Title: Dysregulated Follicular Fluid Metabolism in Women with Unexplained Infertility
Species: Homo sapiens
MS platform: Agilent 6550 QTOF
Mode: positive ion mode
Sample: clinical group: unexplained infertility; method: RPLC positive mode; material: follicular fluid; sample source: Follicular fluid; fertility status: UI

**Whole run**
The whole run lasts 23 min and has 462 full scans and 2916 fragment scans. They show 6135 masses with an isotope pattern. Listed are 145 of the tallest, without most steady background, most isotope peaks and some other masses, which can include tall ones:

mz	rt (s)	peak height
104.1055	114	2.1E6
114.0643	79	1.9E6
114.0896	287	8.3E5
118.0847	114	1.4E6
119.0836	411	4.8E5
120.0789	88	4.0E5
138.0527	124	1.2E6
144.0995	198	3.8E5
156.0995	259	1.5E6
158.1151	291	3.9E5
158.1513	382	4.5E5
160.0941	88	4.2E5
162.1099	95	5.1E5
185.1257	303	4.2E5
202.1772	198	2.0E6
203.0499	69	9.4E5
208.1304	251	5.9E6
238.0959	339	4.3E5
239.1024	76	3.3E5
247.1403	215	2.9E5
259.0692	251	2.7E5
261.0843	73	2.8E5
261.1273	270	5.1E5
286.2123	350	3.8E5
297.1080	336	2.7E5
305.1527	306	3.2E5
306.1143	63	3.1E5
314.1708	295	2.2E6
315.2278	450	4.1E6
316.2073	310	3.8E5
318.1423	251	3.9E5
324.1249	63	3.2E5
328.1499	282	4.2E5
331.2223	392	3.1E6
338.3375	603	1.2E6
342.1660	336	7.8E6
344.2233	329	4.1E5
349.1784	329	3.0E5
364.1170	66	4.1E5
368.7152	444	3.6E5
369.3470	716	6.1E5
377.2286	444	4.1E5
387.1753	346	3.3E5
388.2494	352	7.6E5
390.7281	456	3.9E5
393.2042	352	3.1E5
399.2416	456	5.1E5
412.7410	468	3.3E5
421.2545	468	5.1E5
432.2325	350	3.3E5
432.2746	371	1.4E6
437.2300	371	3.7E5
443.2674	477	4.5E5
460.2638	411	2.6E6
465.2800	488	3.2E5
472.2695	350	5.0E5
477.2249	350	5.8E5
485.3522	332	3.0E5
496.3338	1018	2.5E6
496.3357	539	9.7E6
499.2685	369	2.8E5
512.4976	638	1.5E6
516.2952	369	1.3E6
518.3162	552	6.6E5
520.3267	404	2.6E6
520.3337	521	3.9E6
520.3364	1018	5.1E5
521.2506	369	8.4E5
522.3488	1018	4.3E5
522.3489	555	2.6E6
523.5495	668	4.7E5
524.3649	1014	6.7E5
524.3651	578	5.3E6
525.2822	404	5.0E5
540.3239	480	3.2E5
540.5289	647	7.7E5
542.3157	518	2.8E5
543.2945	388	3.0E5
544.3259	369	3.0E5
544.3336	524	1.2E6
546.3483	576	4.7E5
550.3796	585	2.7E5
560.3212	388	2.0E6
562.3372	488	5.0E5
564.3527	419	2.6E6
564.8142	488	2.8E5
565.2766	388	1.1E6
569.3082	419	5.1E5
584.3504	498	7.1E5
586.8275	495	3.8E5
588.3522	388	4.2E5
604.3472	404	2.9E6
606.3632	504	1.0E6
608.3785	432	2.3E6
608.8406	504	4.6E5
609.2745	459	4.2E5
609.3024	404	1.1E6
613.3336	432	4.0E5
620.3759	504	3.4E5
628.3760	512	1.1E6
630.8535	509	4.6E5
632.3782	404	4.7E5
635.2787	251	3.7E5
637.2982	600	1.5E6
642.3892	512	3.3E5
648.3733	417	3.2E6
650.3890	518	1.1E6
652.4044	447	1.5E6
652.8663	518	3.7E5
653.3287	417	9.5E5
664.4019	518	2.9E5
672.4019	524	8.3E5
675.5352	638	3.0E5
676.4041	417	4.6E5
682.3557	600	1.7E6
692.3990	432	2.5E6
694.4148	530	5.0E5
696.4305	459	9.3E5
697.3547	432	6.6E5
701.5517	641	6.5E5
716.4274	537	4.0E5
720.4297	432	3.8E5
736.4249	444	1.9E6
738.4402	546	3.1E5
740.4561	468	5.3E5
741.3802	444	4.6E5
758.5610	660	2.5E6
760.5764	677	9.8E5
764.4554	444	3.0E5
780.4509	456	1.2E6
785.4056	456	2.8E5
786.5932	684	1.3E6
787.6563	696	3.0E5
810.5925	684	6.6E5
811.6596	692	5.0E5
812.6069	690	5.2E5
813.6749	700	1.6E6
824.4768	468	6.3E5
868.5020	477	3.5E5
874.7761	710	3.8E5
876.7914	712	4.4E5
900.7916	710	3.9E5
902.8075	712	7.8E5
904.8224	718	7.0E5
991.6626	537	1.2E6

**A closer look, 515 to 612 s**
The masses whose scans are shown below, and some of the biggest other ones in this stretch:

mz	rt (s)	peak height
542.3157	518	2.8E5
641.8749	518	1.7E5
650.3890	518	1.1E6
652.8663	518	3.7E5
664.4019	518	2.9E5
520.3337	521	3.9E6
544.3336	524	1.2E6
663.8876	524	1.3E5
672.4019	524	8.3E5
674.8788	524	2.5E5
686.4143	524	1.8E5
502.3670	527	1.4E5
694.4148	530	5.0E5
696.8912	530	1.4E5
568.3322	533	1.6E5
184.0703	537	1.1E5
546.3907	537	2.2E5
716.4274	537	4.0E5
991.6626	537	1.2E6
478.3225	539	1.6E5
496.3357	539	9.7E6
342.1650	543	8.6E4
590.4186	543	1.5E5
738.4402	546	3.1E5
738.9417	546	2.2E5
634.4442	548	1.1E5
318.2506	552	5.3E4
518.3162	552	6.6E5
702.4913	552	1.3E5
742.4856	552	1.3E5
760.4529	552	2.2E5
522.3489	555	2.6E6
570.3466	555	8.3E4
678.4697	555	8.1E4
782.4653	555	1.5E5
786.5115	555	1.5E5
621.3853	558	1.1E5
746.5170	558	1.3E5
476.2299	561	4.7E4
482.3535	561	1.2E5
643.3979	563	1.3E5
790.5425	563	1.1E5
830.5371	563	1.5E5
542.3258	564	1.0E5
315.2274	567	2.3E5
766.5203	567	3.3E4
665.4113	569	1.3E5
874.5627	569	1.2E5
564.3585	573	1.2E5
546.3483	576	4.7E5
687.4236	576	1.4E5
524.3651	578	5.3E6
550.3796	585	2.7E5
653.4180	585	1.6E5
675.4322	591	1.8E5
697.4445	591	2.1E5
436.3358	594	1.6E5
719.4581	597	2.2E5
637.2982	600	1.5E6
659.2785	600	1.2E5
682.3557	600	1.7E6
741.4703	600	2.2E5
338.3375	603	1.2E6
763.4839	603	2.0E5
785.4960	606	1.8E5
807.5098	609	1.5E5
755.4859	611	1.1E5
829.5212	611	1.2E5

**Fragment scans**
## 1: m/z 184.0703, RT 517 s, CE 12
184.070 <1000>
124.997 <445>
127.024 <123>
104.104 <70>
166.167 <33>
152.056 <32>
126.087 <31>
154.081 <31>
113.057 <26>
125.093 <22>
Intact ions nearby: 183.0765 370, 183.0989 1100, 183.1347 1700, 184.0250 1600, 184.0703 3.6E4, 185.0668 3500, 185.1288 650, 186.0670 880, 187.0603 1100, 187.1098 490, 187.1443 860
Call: Neutral losses: C3H9N to 124.997, HPO3 to 104.104. Tentative formulas, best first: C7H10N3O3+, score 0.17.

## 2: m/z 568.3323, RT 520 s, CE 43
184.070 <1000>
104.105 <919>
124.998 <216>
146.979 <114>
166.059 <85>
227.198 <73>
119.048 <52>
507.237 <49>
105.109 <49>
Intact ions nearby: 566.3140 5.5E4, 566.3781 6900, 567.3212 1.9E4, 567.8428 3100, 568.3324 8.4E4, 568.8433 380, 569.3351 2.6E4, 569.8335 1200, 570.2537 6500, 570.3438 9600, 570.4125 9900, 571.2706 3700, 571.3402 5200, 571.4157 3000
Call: Likely formula C30H50NO7P ([M+H]+, ion C30H51NO7P+). Confidence 0.82.
Peak assignments: 227.198: C14H27O2+ | 124.998: C2H6O4P+ | 119.048: C8H7O+ | 104.105: C5H14NO+

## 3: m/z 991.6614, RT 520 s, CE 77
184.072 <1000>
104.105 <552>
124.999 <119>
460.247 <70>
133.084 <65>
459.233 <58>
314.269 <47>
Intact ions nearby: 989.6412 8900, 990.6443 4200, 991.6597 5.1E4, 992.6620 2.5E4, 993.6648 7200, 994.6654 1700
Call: Ion formula probably C48H101N2O14P2+. Confidence 0.71.
Peak assignments: 184.072: C5H15NO4P+ | 124.999: C2H6O4P+

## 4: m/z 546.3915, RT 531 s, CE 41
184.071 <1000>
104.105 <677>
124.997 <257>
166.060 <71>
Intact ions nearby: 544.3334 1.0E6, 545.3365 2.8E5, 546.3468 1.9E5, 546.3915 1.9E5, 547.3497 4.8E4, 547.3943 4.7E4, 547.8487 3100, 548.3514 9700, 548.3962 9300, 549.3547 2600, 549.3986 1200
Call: Ion formula probably C29H57NO6P+. This scan alone may not settle the call. Some main peaks are unassigned, so the spectrum may be mixed. The spectrum may be mixed.

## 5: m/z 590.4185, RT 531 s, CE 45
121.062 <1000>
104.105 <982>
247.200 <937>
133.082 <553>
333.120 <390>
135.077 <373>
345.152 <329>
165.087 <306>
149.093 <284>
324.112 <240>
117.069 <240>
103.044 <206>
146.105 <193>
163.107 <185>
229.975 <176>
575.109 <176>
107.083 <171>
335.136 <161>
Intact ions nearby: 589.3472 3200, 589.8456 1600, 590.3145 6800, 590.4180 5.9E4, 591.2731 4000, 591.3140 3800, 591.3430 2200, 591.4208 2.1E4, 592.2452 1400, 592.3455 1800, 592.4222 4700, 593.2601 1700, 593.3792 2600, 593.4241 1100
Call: Low-mass fragments fit 117.069 C9H9+.

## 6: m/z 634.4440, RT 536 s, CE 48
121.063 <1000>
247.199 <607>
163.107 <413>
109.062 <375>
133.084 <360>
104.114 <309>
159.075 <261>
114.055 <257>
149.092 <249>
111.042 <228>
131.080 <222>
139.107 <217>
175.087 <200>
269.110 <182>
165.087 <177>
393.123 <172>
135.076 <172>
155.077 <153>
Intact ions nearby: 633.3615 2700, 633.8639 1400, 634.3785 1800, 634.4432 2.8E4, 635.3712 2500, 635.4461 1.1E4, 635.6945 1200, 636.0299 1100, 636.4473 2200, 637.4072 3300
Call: Ion formula C33H64NO10+; adduct and structure open. This scan alone may not settle the call. Some main peaks are unassigned, so the spectrum may be mixed.

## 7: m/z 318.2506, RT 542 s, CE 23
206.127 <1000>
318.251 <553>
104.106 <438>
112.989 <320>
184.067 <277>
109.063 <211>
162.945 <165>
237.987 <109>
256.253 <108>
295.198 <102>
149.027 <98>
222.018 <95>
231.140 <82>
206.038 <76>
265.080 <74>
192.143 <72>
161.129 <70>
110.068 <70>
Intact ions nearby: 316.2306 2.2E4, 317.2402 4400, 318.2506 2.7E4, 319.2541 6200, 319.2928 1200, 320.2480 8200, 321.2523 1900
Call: Low-mass fragments fit 104.106 C5H14NO+. Commonly read as 104.106 (choline), though other structures fit.

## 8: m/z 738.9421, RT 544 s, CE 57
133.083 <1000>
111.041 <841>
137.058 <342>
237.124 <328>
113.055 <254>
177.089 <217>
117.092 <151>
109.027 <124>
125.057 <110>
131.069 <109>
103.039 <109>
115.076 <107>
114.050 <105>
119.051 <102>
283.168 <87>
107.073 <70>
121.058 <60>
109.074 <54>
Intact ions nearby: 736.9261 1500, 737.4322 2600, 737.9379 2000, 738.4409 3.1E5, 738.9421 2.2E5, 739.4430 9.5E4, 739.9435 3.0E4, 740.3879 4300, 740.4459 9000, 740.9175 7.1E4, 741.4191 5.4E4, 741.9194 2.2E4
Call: Low-mass fragments fit 131.069 C6H11O3+, 109.074 C6H9N2+, 103.039 C4H7O3+. The spectrum may be mixed.

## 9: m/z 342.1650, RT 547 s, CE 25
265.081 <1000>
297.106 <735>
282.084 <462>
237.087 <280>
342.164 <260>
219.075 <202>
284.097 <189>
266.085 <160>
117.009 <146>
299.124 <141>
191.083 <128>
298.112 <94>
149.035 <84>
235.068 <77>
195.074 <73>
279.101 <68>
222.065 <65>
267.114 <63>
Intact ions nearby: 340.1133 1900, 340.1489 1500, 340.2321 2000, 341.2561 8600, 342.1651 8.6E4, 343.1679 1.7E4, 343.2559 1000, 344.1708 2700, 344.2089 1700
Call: Neutral losses: C2H7N to 297.106. Tentative formulas, best first: C13H29NO7P+, score 0.44.

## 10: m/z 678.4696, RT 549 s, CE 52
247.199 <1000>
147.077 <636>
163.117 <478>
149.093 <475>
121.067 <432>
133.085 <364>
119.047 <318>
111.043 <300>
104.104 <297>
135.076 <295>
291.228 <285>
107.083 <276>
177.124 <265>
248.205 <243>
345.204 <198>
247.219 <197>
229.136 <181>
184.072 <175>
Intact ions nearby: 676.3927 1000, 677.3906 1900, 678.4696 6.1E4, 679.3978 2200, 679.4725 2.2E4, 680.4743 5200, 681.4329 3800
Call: Low-mass fragments fit 111.043 C6H7O2+.

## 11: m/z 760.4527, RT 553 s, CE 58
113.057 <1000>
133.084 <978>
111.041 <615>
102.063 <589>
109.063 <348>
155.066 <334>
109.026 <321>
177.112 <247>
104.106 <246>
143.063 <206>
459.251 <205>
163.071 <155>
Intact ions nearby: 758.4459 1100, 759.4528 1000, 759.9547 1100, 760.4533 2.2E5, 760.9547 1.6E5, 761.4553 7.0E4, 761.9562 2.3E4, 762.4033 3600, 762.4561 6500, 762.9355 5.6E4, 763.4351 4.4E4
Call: Reads as multiply charged ion. This ion alone may not settle the call. Confidence 0.90.

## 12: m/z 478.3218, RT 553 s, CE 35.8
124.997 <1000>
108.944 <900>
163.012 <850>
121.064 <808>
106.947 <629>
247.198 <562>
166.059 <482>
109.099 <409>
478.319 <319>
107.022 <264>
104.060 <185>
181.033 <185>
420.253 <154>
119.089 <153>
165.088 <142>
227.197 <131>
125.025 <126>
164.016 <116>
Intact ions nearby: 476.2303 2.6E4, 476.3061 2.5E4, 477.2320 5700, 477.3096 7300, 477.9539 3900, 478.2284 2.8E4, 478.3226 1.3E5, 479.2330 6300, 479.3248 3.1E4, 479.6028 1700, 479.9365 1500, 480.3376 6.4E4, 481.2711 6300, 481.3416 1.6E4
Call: Low-mass fragments fit 121.064 C8H9O+, 109.099 C8H13+.

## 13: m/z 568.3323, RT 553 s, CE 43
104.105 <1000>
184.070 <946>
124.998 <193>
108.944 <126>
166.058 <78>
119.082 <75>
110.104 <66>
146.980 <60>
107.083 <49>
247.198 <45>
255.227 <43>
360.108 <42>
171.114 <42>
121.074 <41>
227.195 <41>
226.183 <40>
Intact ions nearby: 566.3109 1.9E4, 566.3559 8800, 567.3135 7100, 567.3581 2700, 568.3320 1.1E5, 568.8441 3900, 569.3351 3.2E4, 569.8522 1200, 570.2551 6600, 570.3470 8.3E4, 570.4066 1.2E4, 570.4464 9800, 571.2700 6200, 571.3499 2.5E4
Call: Ion formula probably C30H51NO7P+. This scan alone may not settle the call.

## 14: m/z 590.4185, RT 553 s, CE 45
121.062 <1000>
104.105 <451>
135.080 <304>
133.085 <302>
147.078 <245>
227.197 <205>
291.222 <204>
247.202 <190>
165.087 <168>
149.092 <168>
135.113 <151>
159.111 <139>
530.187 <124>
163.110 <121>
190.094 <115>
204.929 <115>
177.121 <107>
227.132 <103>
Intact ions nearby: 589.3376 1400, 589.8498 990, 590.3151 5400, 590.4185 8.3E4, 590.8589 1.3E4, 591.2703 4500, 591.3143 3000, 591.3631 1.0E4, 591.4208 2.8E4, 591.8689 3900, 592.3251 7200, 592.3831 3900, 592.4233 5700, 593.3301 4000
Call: Low-mass fragments fit 135.080 C9H11O+.

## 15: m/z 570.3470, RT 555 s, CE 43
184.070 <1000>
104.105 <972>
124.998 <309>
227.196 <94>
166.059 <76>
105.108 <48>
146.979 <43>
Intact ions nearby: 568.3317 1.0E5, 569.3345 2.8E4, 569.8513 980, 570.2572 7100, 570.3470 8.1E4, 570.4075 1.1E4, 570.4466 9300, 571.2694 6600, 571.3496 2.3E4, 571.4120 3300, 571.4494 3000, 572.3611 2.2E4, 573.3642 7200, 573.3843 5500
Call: Ion formula probably C30H53NO7P+. Confidence 0.62.
Peak assignments: 124.998: C2H6O4P+ | 104.105: C5H14NO+

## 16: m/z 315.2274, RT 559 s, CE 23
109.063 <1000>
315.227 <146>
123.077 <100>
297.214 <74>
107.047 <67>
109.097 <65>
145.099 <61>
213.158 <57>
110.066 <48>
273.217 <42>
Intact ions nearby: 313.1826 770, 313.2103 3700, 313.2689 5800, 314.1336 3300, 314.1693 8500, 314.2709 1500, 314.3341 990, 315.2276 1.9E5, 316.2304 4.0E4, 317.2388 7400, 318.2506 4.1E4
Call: Tentative formulas, best first: C19H32NaO2+, score 0.42; C16H31N2O4+, score 0.17.

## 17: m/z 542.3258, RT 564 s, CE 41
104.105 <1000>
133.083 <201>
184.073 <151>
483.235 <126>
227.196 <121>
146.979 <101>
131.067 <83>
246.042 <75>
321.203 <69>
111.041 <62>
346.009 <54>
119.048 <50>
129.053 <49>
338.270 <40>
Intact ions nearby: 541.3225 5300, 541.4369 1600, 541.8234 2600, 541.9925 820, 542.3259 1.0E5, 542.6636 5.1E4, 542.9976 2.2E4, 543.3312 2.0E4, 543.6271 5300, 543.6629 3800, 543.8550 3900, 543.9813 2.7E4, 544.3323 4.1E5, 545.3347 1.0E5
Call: Reads as multiply charged ion. This ion alone may not settle the call. Confidence 0.90.

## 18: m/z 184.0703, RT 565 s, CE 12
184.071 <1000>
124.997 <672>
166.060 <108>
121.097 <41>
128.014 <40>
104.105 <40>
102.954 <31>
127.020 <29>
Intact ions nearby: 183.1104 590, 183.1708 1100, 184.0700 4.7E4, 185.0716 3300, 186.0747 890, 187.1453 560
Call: This mass peaks at the same time as that of scan 2, whose fragments include this mass, so it may be a piece broken off in the ion source. Without that clue: Neutral losses: H2O to 166.060, C3H9N to 124.997. Tentative formulas, best first: C7H10N3O3+, score 0.88. The first would be C7H9N3O3 as [M+H]+. Under C7H10N3O3+: assigned product ions: 166.060 C7H8N3O2+, 124.997 C4HN2O3+.

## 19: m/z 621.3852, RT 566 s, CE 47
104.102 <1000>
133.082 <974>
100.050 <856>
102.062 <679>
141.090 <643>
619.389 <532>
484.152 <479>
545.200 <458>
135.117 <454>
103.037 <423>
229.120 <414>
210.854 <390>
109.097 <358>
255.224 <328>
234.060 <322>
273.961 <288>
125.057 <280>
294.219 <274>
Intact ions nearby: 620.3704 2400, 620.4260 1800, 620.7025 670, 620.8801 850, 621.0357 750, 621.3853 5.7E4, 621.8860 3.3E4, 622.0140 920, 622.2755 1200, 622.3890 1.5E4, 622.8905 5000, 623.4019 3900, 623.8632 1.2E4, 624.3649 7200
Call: Reads as multiply charged ion. This ion alone may not settle the call. Confidence 0.90.

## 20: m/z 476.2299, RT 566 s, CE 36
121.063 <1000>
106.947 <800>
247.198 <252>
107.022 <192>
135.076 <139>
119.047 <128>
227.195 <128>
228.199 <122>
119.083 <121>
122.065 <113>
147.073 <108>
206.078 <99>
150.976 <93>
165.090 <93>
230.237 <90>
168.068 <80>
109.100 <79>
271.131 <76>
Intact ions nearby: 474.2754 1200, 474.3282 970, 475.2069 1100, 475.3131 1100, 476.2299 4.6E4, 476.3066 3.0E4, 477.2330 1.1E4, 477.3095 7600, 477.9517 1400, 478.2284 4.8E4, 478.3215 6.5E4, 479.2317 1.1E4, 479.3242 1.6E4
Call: Low-mass fragments fit 109.100 C8H13+.

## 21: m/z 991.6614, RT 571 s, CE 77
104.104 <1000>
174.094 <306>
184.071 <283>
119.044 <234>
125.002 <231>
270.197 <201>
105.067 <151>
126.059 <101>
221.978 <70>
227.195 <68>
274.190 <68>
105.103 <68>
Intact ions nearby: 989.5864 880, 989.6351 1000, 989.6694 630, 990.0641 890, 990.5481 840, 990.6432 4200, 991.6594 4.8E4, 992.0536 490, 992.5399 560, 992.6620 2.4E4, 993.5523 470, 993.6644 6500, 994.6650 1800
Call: Ion formula probably C48H101N2O14P2+. This ion alone may not settle the call. Some main peaks are unassigned, so the spectrum may be mixed.

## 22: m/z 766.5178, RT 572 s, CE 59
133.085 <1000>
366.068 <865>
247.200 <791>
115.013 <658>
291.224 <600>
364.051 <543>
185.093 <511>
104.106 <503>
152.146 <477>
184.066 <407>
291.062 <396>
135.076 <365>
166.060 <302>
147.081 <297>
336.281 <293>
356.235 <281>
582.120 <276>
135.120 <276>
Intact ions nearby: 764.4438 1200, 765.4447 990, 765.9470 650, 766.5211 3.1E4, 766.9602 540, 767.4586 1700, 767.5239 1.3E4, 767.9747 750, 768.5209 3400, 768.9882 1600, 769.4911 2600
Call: Low-mass fragments fit 133.085 C6H13O3+, 104.106 C5H14NO+. Commonly read as 133.085 (polyethylene glycol unit), 104.106 (choline), though other structures fit.

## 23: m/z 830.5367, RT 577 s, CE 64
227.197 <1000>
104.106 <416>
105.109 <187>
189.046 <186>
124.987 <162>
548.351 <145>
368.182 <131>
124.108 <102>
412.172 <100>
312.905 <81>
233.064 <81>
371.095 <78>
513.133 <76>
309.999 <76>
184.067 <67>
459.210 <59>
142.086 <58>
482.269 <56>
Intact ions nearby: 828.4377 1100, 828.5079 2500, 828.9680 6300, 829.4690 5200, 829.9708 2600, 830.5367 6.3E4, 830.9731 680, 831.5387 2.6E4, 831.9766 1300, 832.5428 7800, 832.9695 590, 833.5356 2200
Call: Low-mass fragments fit 142.086 C7H12NO2+, 104.106 C5H14NO+. Commonly read as 104.106 (choline), though other structures fit.

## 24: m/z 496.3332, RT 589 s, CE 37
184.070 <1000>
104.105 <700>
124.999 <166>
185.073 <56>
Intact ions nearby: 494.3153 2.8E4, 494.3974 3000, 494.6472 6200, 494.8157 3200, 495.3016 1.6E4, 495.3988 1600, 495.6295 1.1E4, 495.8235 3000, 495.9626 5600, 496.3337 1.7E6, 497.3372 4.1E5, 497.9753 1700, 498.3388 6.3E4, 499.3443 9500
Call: Ion formula C24H51NO7P+; adduct and structure open. This scan alone may not settle the call.

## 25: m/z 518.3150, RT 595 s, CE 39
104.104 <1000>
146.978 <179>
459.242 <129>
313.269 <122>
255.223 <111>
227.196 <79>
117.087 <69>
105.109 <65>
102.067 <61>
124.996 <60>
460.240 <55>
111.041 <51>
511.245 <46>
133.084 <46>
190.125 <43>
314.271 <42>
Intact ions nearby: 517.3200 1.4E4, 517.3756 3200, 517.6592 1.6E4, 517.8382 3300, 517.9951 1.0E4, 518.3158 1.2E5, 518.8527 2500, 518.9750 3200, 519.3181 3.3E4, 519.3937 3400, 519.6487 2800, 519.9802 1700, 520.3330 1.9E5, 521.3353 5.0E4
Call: Ion formula probably C24H50NNaO7P+. This scan alone may not settle the call. Some main peaks are unassigned, so the spectrum may be mixed.

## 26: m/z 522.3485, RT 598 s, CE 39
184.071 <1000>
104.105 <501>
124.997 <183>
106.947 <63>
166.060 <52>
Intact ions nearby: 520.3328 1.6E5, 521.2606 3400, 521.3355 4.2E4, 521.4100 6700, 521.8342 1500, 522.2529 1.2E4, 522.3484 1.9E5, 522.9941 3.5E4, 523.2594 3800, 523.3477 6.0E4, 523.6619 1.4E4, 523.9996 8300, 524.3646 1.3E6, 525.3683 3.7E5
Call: Ion formula probably C26H53NO7P+. This scan alone may not settle the call. Confidence 0.84.
Peak assignments: 184.071: C5H15NO4P+ | 104.105: C5H14NO+

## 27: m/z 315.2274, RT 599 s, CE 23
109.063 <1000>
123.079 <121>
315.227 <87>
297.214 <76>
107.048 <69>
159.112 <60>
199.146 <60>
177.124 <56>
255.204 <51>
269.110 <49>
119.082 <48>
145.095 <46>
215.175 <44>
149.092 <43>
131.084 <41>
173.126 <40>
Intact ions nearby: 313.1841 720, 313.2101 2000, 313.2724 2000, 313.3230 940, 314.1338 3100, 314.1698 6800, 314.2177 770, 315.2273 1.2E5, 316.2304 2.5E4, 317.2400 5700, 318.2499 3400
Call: Low-mass fragments fit 159.112 C7H15N2O2+. Tentative formulas, best first: C19H32NaO2+, score 0.34; C16H31N2O4+, score 0.14.

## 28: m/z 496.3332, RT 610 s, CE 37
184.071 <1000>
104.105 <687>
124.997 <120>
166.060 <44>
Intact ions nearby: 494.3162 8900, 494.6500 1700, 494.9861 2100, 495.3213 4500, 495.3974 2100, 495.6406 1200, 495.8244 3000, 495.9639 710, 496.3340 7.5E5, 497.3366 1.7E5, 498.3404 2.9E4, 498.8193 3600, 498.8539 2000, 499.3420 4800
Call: Ion formula C24H51NO7P+; adduct and structure open. This scan alone may not settle the call. Confidence 0.97.
Peak assignments: 104.105: C5H14NO+

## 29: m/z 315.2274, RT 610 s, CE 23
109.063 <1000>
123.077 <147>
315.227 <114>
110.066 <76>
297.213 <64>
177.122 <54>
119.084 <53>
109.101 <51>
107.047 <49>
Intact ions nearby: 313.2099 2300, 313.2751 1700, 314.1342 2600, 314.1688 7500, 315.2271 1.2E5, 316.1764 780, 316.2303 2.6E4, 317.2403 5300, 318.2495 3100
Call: Low-mass fragments fit 119.084 C9H11+, 109.101 C8H13+.

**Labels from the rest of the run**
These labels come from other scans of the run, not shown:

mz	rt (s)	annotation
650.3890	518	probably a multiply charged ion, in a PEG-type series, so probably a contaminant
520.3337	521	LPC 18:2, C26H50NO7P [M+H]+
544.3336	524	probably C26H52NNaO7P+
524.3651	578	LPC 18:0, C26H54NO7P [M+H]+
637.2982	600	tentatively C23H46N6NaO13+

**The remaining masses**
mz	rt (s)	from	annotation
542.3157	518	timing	probably [M+Na]+ of the molecule that gives 520.3337 (LPC 18:2)
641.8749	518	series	probably an ethoxylated polymer, in a series with steps of C2H4O
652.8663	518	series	probably an ethoxylated polymer, in a series with steps of C2H4O
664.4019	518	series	probably an ethoxylated polymer, in a series with steps of C2H4O
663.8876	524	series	probably an ethoxylated polymer, in a series with steps of C2H4O
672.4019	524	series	probably an ethoxylated polymer, in a series with steps of C2H4O
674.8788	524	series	probably an ethoxylated polymer, in a series with steps of C2H4O
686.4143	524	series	probably an ethoxylated polymer, in a series with steps of C2H4O
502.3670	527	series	probably an ethoxylated polymer, in a series with steps of C2H4O
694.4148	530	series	probably an ethoxylated polymer, in a series with steps of C2H4O
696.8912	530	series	probably an ethoxylated polymer, in a series with steps of C2H4O
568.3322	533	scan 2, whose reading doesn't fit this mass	unknown
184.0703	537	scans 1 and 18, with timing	probably an in-source fragment of the molecule that gives 991.6626 (tentatively C48H101N2O14P2+)
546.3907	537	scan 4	tentatively C29H57NO6P+ (the spectrum may be mixed), in a PEG-type series, so probably a contaminant
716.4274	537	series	probably an ethoxylated polymer, in a series with steps of C2H4O
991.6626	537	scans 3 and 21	tentatively C48H101N2O14P2+
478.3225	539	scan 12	unknown
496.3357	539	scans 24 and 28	probably C24H51NO7P+
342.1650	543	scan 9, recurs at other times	unknown (perhaps background, or a peak's tail)
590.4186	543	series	probably an ethoxylated polymer, in a series with steps of C2H4O
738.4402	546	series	probably an ethoxylated polymer, in a series with steps of C2H4O
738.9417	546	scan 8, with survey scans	probably an isotope peak of 738.4402
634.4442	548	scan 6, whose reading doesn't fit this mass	probably an ethoxylated polymer, in a series with steps of C2H4O
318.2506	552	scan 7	unknown
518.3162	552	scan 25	tentatively C24H50NNaO7P+ (the spectrum may be mixed)
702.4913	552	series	probably an ethoxylated polymer, in a series with steps of C2H4O
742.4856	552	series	probably an ethoxylated polymer, in a series with steps of C2H4O
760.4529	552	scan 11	probably a multiply charged ion, in a PEG-type series, so probably a contaminant
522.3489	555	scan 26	tentatively C26H53NO7P+
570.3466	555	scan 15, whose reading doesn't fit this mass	unknown
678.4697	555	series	probably an ethoxylated polymer, in a series with steps of C2H4O
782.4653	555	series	probably an ethoxylated polymer, in a series with steps of C2H4O
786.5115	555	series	probably an ethoxylated polymer, in a series with steps of C2H4O
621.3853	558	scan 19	probably a multiply charged ion, in a PEG-type series, so probably a contaminant
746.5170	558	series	probably an ethoxylated polymer, in a series with steps of C2H4O
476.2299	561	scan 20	unknown
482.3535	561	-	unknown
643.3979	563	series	probably an ethoxylated polymer, in a series with steps of C2H4O
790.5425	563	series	probably an ethoxylated polymer, in a series with steps of C2H4O
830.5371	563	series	probably an ethoxylated polymer, in a series with steps of C2H4O
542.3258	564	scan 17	probably a multiply charged ion
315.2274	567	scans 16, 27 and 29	unknown
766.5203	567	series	probably an ethoxylated polymer, in a series with steps of C2H4O
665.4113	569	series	probably an ethoxylated polymer, in a series with steps of C2H4O
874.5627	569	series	probably an ethoxylated polymer, in a series with steps of C2H4O
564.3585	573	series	probably an ethoxylated polymer, in a series with steps of C2H4O
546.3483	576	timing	probably [M+Na]+ of the molecule that gives 524.3651 (LPC 18:0)
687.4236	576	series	probably an ethoxylated polymer, in a series with steps of C2H4O
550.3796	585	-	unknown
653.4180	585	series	probably an ethoxylated polymer, in a series with steps of C2H4O
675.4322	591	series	probably an ethoxylated polymer, in a series with steps of C2H4O
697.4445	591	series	probably an ethoxylated polymer, in a series with steps of C2H4O
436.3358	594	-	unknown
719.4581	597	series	probably an ethoxylated polymer, in a series with steps of C2H4O
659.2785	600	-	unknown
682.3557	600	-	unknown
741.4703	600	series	probably an ethoxylated polymer, in a series with steps of C2H4O
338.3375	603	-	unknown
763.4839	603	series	probably an ethoxylated polymer, in a series with steps of C2H4O
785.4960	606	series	probably an ethoxylated polymer, in a series with steps of C2H4O
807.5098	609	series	probably an ethoxylated polymer, in a series with steps of C2H4O
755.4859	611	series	probably an ethoxylated polymer, in a series with steps of C2H4O
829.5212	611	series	probably an ethoxylated polymer, in a series with steps of C2H4O

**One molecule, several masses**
- At 521 s, 2 masses probably come from one molecule, LPC 18:2 (C26H50NO7P): 520.3337 [M+H]+ and 542.3157 [M+Na]+.
- At 578 s, 2 masses probably come from one molecule, LPC 18:0 (C26H54NO7P): 524.3651 [M+H]+ and 546.3483 [M+Na]+.